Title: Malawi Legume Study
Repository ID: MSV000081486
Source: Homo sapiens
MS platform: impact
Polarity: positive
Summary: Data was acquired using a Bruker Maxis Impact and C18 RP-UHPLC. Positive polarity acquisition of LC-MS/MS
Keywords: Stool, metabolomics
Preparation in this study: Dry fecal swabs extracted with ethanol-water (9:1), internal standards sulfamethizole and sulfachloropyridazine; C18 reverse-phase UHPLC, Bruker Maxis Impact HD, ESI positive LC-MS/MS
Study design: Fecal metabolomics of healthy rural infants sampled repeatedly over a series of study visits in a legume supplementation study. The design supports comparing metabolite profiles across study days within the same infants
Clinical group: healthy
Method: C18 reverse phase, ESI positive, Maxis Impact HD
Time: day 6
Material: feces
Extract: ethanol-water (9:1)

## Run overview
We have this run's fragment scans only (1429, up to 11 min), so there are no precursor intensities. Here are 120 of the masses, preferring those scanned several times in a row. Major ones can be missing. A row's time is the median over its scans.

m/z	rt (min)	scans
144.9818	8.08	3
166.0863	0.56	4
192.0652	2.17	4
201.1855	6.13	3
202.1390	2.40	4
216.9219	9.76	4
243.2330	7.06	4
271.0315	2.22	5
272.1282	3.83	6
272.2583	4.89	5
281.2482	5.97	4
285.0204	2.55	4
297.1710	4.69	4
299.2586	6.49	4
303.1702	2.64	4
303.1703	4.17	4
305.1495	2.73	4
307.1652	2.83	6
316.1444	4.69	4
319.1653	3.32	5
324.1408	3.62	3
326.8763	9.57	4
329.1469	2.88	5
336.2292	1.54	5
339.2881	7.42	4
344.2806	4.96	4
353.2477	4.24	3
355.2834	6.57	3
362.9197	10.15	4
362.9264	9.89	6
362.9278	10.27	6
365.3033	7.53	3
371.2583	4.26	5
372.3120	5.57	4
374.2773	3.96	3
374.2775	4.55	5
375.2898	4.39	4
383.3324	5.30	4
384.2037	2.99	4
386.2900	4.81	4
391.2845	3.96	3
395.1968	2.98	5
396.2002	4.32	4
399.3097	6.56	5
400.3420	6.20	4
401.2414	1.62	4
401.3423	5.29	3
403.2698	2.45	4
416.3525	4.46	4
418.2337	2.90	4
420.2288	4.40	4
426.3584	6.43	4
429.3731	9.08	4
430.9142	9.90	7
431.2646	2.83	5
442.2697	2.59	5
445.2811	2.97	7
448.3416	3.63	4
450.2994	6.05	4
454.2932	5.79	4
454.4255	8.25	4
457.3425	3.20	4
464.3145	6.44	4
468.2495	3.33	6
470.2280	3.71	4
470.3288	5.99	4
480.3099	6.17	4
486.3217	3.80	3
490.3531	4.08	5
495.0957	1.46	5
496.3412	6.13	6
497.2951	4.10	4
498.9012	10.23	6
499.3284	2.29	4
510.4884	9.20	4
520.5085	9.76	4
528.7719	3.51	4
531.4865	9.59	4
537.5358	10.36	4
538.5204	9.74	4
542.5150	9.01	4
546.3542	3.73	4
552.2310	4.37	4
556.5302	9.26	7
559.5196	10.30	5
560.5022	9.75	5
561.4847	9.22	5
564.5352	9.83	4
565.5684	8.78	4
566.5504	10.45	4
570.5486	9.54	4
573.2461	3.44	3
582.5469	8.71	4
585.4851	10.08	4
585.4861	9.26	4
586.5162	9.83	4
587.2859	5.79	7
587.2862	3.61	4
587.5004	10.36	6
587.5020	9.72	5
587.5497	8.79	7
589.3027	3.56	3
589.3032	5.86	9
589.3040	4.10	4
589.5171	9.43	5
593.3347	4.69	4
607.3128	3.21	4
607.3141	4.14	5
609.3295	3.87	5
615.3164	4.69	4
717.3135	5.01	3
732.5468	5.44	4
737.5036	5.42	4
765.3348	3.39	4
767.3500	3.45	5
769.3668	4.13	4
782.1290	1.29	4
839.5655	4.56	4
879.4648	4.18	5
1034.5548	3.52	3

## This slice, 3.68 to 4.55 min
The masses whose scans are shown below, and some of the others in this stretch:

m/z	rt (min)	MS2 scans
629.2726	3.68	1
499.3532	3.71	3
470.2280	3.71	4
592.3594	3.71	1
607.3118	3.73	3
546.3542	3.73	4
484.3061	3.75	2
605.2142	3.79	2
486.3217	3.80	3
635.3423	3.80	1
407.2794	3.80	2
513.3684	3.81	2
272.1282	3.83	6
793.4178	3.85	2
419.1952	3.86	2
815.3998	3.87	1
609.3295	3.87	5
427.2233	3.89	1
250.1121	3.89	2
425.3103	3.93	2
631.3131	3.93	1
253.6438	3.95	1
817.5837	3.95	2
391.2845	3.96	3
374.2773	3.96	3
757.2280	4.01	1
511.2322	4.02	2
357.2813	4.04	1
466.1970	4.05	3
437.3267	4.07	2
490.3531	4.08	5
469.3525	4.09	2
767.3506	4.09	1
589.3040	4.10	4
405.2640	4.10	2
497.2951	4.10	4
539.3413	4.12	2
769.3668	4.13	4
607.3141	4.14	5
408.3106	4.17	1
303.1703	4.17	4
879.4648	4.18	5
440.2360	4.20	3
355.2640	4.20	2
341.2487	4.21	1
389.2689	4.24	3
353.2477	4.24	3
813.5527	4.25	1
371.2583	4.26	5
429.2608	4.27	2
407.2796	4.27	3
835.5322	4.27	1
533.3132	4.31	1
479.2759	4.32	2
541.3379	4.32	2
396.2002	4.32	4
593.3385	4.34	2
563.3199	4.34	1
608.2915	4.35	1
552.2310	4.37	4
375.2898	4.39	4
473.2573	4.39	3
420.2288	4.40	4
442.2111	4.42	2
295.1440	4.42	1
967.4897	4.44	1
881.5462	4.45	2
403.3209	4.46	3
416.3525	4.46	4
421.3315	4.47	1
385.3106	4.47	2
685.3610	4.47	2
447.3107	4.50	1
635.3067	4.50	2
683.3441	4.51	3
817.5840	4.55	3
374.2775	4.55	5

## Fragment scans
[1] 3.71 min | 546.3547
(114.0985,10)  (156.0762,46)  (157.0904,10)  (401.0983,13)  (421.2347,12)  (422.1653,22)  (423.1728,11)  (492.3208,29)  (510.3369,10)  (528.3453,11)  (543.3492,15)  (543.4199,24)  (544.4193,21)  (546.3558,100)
Mass differences fit H2O to 528.3453, 3 H2O to 492.3208. Fragment formulas: 528.3453 C30H46N3O5+, 492.3208 C30H42N3O3+, 421.2347 C22H33N2O6+, 156.0762 C6H10N3O2+. Likely formula C30H47N3O6 ([M+H]+, ion C30H48N3O6+).

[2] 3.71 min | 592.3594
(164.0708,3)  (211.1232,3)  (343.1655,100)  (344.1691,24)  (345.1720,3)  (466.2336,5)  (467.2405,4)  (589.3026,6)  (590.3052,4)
Candidate ion formulas, none certain: C31H50N3O8+ 0.26.

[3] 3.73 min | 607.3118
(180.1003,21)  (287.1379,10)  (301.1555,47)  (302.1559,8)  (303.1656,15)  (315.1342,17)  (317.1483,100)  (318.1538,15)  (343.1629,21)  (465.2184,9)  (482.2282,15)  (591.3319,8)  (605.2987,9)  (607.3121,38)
Tentative composition C33H43N4O7+. This ion alone may not settle the call. Estimated probability 0.53.

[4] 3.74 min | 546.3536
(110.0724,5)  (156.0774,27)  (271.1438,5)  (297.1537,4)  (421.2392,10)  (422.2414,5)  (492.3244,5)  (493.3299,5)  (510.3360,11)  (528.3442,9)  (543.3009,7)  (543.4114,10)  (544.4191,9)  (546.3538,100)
Mass differences fit H2O to 528.3442. Fragments: 528.3442 C30H46N3O5+, 421.2392 C27H33O4+, 156.0774 C6H10N3O2+. [M+H]+ of C30H47N3O6; a weak lead is His-CA, CC(CCC(=O)NC(Cc1cnc[nH]1)C(=O)O)C1CCC2C3C(O)CC4CC(O)CCC4(C)C3CC(O)C12C or something close to it. Estimated probability 0.57. Class: Steroids and steroid derivatives.

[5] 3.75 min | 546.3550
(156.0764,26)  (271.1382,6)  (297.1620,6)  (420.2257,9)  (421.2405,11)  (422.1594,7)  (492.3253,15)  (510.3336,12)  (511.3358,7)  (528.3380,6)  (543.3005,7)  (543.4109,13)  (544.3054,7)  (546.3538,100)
Mass differences fit 2 H2O to 510.3336. Fragment formulas: 510.3336 C30H44N3O4+, 156.0764 C6H10N3O2+. [M+H]+ of C30H47N3O6; a weak lead is His-CA, CC(CCC(=O)NC(Cc1cnc[nH]1)C(=O)O)C1CCC2C3C(O)CC4CC(O)CCC4(C)C3CC(O)C12C or something close to it.

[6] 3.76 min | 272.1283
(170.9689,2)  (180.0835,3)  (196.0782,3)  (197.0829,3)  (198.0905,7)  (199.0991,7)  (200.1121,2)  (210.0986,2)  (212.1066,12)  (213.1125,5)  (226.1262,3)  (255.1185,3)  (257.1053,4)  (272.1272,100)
Mass differences fit C2H4O2 to 212.1066. Likely formula C16H17NO3 ([M+H]+, ion C16H18NO3+).

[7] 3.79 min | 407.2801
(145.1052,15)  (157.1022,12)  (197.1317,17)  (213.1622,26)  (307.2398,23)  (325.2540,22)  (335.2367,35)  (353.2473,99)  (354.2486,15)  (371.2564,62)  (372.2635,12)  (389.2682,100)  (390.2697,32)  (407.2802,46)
Mass differences fit H2O to 389.2682, 3 H2O to 353.2473. The ion is C24H39O5+. This scan alone may not settle the call. Estimated probability 0.93.

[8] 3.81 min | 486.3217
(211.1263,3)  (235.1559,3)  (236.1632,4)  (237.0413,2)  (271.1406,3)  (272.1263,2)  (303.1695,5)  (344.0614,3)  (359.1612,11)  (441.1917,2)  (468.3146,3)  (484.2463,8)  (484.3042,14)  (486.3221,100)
Unassigned.

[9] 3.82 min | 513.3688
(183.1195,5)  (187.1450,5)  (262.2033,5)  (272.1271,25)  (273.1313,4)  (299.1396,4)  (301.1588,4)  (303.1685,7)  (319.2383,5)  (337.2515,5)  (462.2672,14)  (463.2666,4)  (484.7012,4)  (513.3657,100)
No annotation.

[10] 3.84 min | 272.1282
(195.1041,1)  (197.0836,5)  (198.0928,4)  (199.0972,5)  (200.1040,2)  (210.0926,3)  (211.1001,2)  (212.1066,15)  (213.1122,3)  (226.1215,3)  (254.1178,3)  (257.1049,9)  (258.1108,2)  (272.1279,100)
Mass differences fit H2O to 254.1178, CH2O2 to 226.1215, C2H4O2 to 212.1066. Likely formula C16H17NO3 ([M+H]+, ion C16H18NO3+). This scan alone may not settle the call. Estimated probability 0.76.
Structure candidates for C16H17NO3 [M+H]+, most likely first: Illudinine, COc1c2c(c(C(=O)O)c3ccncc13)CC(C)(C)C2: 0.17 | 2-[4-[3-(dimethylamino)phenyl]phenoxy]acetic acid, CN(C)c1cccc(-c2ccc(OCC(=O)O)cc2)c1: 0.03 | something else: 0.80

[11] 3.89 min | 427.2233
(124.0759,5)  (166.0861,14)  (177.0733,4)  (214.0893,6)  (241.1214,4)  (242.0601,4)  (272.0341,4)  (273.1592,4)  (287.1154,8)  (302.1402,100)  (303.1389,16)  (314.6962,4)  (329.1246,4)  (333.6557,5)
Fragments: 303.1389 C21H19O2+, 302.1402 C17H20NO4+, 166.0861 C9H12NO2+, 124.0759 C7H10NO+. Tentative composition C24H31N2O5+. Estimated probability 0.59.

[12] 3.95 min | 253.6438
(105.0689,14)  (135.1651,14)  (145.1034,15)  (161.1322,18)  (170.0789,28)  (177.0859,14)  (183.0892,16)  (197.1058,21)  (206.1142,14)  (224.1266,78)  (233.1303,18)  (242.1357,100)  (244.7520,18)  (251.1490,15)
Unknown.

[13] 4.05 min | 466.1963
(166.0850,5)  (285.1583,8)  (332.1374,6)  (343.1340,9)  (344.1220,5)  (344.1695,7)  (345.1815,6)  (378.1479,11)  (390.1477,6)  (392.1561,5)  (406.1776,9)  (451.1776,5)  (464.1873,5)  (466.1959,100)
Unassigned.

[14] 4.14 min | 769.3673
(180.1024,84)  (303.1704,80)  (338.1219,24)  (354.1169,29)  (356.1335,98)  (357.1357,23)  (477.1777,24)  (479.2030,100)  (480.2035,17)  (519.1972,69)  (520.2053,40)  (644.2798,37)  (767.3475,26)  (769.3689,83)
Assigned product ions: 479.2030 C23H31N2O9+, 356.1335 C16H22NO8+. Likely formula C39H52N4O12 ([M+H]+, ion C39H53N4O12+). Estimated probability 0.73. Class: Tetrapyrroles and derivatives.

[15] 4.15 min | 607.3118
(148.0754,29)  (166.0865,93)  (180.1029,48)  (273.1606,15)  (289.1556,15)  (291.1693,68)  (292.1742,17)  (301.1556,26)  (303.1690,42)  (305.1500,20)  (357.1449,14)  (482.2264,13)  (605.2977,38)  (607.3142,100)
Assigned ions: 303.1690 C17H23N2O3+, 291.1693 C16H23N2O3+, 180.1029 C10H14NO2+, 166.0865 C9H12NO2+. Tentative composition C33H43N4O7+. Estimated probability 0.88. Class: Tetrapyrroles and derivatives.

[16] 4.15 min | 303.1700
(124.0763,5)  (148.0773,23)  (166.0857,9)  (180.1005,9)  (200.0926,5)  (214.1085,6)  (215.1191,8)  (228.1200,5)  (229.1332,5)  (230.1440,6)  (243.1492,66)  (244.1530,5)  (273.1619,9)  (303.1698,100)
Mass differences fit C2H4O2 to 243.1492. Likely formula C17H22N2O3 ([M+H]+, ion C17H23N2O3+). This scan alone may not settle the call. Estimated probability 0.89.
Structure candidates for C17H22N2O3 [M+H]+, most likely first: CCC1=C(C)C(=O)NC1=Cc1[nH]c(C)c(CCC(=O)O)c1C: 0.19 | CCC1=C(C)C(=O)NC1=Cc1cc(C)c(CCCC(=O)O)[nH]1: 0.09 | CCC1=C(CC)C(=Cc2[nH]cc(CCC(=O)O)c2C)NC1=O: 0.09 | CC=C1C(=Cc2[nH]cc(CCC(=O)OC)c2C)NC(=O)C1C: 0.08 | CCC1=C(C)C(=Cc2[nH]cc(CCC(=O)OC)c2C)NC1=O: 0.04 | something else: 0.51

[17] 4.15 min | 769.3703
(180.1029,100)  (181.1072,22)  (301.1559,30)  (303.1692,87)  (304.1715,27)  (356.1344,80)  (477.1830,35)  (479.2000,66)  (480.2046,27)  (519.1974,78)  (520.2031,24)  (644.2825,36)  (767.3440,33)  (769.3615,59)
Tentative composition C39H53N4O12+. Estimated probability 0.72. Class: Tetrapyrroles and derivatives. This scan alone may not settle the call.

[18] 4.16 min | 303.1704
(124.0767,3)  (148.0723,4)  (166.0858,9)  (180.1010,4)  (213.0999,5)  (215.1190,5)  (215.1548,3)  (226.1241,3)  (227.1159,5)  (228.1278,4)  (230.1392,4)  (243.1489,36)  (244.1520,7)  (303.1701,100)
Mass differences fit C2H4O2 to 243.1489. [M+H]+ of C17H22N2O3; a weak lead is CCC1=C(C)C(=O)NC1=Cc1[nH]c(C)c(CCC(=O)O)c1C or something close to it. This scan alone may not settle the call. Estimated probability 0.50.
Structure candidates for C17H22N2O3 [M+H]+, most likely first: CCC1=C(C)C(=O)NC1=Cc1[nH]c(C)c(CCC(=O)O)c1C: 0.21 | CCC1=C(CC)C(=Cc2[nH]cc(CCC(=O)O)c2C)NC1=O: 0.08 | CCC1=C(C)C(=O)NC1=Cc1cc(C)c(CCCC(=O)O)[nH]1: 0.06 | CCC1=C(C)C(=Cc2[nH]cc(CCC(=O)OC)c2C)NC1=O: 0.05 | CCC1=C(C)C(=O)NC1=Cc1[nH]cc(CCC(=O)OC)c1C: 0.03 | something else: 0.57

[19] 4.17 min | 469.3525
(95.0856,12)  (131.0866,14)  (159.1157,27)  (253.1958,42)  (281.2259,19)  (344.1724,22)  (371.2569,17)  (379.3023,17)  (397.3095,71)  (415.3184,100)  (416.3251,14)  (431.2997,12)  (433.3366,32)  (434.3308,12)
Fragment formulas: 397.3095 C27H41O2+, 371.2569 C24H35O3+, 253.1958 C19H25+. Tentative composition C27H49O6+.

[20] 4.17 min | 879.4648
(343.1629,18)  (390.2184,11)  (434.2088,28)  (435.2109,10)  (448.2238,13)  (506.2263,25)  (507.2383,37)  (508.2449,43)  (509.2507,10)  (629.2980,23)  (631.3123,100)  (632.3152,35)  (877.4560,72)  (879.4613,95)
Tentative composition C42H71O19+. This scan alone may not settle the call.

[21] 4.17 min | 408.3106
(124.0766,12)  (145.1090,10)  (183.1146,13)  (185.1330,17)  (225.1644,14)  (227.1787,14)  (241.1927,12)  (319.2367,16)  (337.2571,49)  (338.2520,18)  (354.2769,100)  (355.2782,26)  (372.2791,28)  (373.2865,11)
Peaks explained: 185.1330 C14H17+, 124.0766 C7H10NO+. Likely formula C24H41NO4 ([M+H]+, ion C24H42NO4+). Some main peaks are unassigned, so the spectrum may be mixed.

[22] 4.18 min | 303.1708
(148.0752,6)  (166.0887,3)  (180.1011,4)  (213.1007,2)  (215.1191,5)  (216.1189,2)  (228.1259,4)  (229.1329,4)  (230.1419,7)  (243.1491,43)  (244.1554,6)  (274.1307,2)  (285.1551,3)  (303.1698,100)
Mass differences fit C2H4O2 to 243.1491. Assigned ions: 243.1491 C15H19N2O+, 229.1329 C14H17N2O+, 180.1011 C10H14NO2+, 148.0752 C9H10NO+. [M+H]+ of C17H22N2O3; a weak lead is CCC1=C(C)C(=O)NC1=Cc1[nH]c(C)c(CCC(=O)O)c1C or something close to it. Estimated probability 0.51. Class: Tetrapyrroles and derivatives.
Structure candidates for C17H22N2O3 [M+H]+, most likely first: CCC1=C(C)C(=O)NC1=Cc1[nH]c(C)c(CCC(=O)O)c1C: 0.10 | CCC1=C(CC)C(=Cc2[nH]cc(CCC(=O)O)c2C)NC1=O: 0.04 | CCC1=C(C)C(=O)NC1=Cc1cc(C)c(CCCC(=O)O)[nH]1: 0.03 | something else: 0.83

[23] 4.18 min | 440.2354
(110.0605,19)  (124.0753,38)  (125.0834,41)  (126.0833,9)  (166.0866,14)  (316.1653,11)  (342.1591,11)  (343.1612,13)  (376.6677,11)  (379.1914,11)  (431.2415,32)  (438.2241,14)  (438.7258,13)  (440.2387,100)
Small ions: 110.0605 C6H8NO+.

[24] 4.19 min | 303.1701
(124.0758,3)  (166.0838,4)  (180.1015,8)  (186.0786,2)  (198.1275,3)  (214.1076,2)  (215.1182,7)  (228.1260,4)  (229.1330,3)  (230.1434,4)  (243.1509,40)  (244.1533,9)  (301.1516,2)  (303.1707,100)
The ion is C17H23N2O3+. This scan alone may not settle the call.

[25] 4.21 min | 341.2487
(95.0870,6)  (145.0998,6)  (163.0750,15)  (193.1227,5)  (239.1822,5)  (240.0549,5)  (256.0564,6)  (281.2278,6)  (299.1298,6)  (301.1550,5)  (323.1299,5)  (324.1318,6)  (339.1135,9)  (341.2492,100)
Mass differences fit C2H4O2 to 281.2278. Tentative composition C23H33O2+. This scan alone may not settle the call.

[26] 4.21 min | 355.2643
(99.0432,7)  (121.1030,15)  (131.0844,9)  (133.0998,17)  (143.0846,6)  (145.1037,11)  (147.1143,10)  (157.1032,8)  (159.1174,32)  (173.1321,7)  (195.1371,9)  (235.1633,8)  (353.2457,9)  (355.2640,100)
Fragments: 195.1371 C12H19O2+, 173.1321 C13H17+, 159.1174 C12H15+, 143.0846 C11H11+, 99.0432 C5H7O2+. The ion is C24H35O2+.

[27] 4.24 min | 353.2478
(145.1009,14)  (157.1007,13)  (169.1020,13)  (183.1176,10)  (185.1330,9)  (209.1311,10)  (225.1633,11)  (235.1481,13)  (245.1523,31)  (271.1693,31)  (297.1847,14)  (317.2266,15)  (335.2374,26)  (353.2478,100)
Mass differences fit H2O to 335.2374, 2 H2O to 317.2266, C4H8 to 297.1847. Assigned ions: 335.2374 C24H31O+, 317.2266 C24H29+, 297.1847 C20H25O2+, 271.1693 C18H23O2+, 235.1481 C18H19+, 145.1009 C11H13+. The ion is C24H33O2+. May be an in-source fragment. Estimated probability 1.00.

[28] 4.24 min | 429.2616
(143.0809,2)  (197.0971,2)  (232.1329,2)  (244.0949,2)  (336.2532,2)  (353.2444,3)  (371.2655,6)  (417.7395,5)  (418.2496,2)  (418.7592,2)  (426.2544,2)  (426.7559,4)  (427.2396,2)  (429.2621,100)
Assigned ions: 353.2444 C22H34NaO2+, 197.0971 C14H13O+. Tentative composition C24H38NaO5+.

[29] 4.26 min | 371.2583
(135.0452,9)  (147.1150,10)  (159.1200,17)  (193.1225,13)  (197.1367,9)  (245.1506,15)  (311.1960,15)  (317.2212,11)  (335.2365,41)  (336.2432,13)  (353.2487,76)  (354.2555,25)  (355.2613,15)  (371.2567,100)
Mass differences fit H2O to 353.2487, 2 H2O to 335.2365. Assigned product ions: 353.2487 C24H33O2+, 335.2365 C24H31O+. The ion is C24H35O3+. May be an in-source fragment.

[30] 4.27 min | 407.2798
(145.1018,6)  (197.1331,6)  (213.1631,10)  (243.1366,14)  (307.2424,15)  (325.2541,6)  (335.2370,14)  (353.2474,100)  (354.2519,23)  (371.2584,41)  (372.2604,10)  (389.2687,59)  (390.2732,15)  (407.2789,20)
Assigned ions: 389.2687 C24H37O4+, 371.2584 C24H35O3+, 353.2474 C24H33O2+. C24H38O5, [M+H]+: 3-alpha-7-beta-12-keto or an isomer (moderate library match). CC(CCC(=O)O)C1CCC2C3C(O)CC4CC(O)CCC4(C)C3CC(=O)C12C

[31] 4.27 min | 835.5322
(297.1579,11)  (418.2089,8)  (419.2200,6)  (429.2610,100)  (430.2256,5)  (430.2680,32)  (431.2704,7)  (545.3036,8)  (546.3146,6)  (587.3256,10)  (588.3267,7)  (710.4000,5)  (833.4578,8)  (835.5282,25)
Appears at about the same time as scan 30, and together they fit one molecule, C24H38O5, as [M+H]+ there and [2M+Na]+ here. So this ion is probably C48H76NaO10+.

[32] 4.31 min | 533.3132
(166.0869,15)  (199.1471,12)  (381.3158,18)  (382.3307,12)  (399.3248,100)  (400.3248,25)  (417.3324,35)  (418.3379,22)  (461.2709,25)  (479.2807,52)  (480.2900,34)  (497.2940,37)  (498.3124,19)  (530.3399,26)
Mass differences fit 3 H2O to 479.2807. Assigned ions: 497.2940 C27H45O6S+, 479.2807 C27H43O5S+, 461.2709 C27H41O4S+. Tentative composition C27H49O8S+. Some main peaks are unassigned, so the spectrum may be mixed.

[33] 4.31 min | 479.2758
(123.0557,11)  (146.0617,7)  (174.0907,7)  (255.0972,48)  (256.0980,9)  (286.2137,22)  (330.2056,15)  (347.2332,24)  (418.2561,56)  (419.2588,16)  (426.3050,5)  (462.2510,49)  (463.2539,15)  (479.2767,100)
Mass differences fit C5H8O4 to 347.2332. Fragments: 462.2510 C25H36NO7+, 347.2332 C20H31N2O3+, 255.0972 C11H15N2O5+. Tentative composition C25H39N2O7+. Estimated probability 0.71.

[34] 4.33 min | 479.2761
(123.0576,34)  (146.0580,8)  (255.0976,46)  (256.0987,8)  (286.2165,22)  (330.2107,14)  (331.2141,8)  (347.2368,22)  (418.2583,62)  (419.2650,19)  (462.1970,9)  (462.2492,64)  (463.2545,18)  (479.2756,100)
Mass differences fit NH3 to 462.2492. Assigned ions: 462.2492 C25H36NO7+, 418.2583 C24H36NO5+. Tentative composition C25H39N2O7+. Estimated probability 0.71.

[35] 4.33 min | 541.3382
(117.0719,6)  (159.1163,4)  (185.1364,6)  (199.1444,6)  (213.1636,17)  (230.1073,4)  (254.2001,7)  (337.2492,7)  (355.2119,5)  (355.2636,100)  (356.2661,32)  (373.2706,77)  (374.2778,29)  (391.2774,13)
The ion is C29H49O9+. This scan alone may not settle the call. Some main peaks are unassigned, so the spectrum may be mixed.

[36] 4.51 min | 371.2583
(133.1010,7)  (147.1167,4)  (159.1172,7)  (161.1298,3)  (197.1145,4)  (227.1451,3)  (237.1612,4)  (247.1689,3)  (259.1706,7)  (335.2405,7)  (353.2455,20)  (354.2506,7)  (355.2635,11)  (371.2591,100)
This mass peaks at the same time as that of scan 30, and the two masses fit one molecule, C24H38O5, as [M+H]+ there and [M+H-2H2O]+ here. So this ion is probably C24H35O3+.

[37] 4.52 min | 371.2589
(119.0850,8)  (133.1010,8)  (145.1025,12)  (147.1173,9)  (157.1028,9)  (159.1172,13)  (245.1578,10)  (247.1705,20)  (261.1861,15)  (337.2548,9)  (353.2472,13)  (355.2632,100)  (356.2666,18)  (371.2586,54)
This mass peaks at the same time as that of scan 30, and together they fit one molecule, C24H38O5, as [M+H]+ there and [M+H-2H2O]+ here. That would make the ion C24H35O3+.

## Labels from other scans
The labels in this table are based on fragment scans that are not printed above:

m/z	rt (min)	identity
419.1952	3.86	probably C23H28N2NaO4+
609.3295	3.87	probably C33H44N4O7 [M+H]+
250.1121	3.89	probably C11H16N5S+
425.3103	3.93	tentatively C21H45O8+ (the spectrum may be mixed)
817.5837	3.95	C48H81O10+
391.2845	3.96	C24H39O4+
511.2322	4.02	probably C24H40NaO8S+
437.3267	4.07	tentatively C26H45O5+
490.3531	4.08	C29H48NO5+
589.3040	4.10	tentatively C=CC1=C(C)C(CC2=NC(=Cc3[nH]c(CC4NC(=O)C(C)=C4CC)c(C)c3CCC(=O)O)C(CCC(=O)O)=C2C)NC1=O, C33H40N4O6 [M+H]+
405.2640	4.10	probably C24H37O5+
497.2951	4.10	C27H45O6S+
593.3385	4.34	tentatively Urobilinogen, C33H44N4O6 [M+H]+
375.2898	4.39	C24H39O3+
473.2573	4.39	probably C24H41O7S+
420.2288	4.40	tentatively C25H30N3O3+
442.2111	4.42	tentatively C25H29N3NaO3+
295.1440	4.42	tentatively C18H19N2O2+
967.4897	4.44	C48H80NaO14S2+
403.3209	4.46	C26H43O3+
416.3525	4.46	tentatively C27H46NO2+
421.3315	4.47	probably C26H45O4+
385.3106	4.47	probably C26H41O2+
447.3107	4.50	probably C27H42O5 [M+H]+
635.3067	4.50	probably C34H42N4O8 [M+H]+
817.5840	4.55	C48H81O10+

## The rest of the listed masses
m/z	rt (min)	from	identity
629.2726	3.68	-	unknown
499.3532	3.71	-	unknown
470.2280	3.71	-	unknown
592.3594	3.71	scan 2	unknown
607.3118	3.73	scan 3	tentatively C33H43N4O7+
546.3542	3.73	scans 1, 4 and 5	tentatively His-CA or an isomer, C30H47N3O6 [M+H]+
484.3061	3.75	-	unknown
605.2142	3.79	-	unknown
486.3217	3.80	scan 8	unknown
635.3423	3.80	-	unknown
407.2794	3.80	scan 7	probably C24H39O5+
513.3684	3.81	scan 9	unknown
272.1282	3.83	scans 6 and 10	probably C16H17NO3 [M+H]+
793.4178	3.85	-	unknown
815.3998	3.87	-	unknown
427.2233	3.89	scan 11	tentatively C24H31N2O5+
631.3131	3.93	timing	probably [M+Na]+ of the molecule that gives 609.3295 (C33H44N4O7)
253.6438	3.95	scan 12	unknown
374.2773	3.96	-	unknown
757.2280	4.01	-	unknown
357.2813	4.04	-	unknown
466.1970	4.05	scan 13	unknown
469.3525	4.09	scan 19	tentatively C27H49O6+
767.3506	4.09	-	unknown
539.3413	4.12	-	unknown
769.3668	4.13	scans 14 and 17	probably C39H52N4O12 [M+H]+
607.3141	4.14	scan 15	tentatively C33H43N4O7+
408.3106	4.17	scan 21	probably C24H41NO4 [M+H]+ (the spectrum may be mixed)
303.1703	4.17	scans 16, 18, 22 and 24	tentatively CCC1=C(C)C(=O)NC1=Cc1[nH]c(C)c(CCC(=O)O)c1C or an isomer, C17H22N2O3 [M+H]+
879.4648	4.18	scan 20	tentatively C42H71O19+
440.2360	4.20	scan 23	unknown
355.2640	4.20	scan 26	probably C24H35O2+
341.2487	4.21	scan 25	tentatively C23H33O2+
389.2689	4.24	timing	probably [M+H-H2O]+ of the molecule that gives 407.2796 (tentatively 3-alpha-7-beta-12-keto or an isomer)
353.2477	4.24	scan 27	C24H33O2+
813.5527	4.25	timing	probably [2M+H]+ of the molecule that gives 407.2796 (tentatively 3-alpha-7-beta-12-keto or an isomer)
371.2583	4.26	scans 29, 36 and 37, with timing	probably [M+H-2H2O]+ of the molecule that gives 407.2796 (tentatively 3-alpha-7-beta-12-keto or an isomer)
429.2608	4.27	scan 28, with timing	probably [M+Na]+ of the molecule that gives 407.2796 (tentatively 3-alpha-7-beta-12-keto or an isomer)
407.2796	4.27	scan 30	tentatively 3-alpha-7-beta-12-keto or an isomer, C24H38O5 [M+H]+
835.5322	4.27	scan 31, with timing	probably [2M+Na]+ of the molecule that gives 407.2796 (tentatively 3-alpha-7-beta-12-keto or an isomer)
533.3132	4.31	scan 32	tentatively C27H49O8S+ (the spectrum may be mixed)
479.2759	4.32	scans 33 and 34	tentatively C25H39N2O7+
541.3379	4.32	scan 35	probably C29H49O9+ (the spectrum may be mixed)
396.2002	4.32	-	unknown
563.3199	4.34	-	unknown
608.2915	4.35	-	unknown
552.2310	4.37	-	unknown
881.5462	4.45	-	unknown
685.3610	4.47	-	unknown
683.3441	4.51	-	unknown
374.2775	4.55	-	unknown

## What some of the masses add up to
- At 3.87 min, 2 masses probably come from one molecule, C33H44N4O7: 609.3295 [M+H]+ and 631.3131 [M+Na]+.
- At 4.27 min, 6 masses probably come from one molecule, tentatively 3-alpha-7-beta-12-keto or an isomer (C24H38O5): 407.2796 [M+H]+, 429.2608 [M+Na]+, 389.2689 [M+H-H2O]+, 371.2583 [M+H-2H2O]+, 813.5527 [2M+H]+ and 835.5322 [2M+Na]+.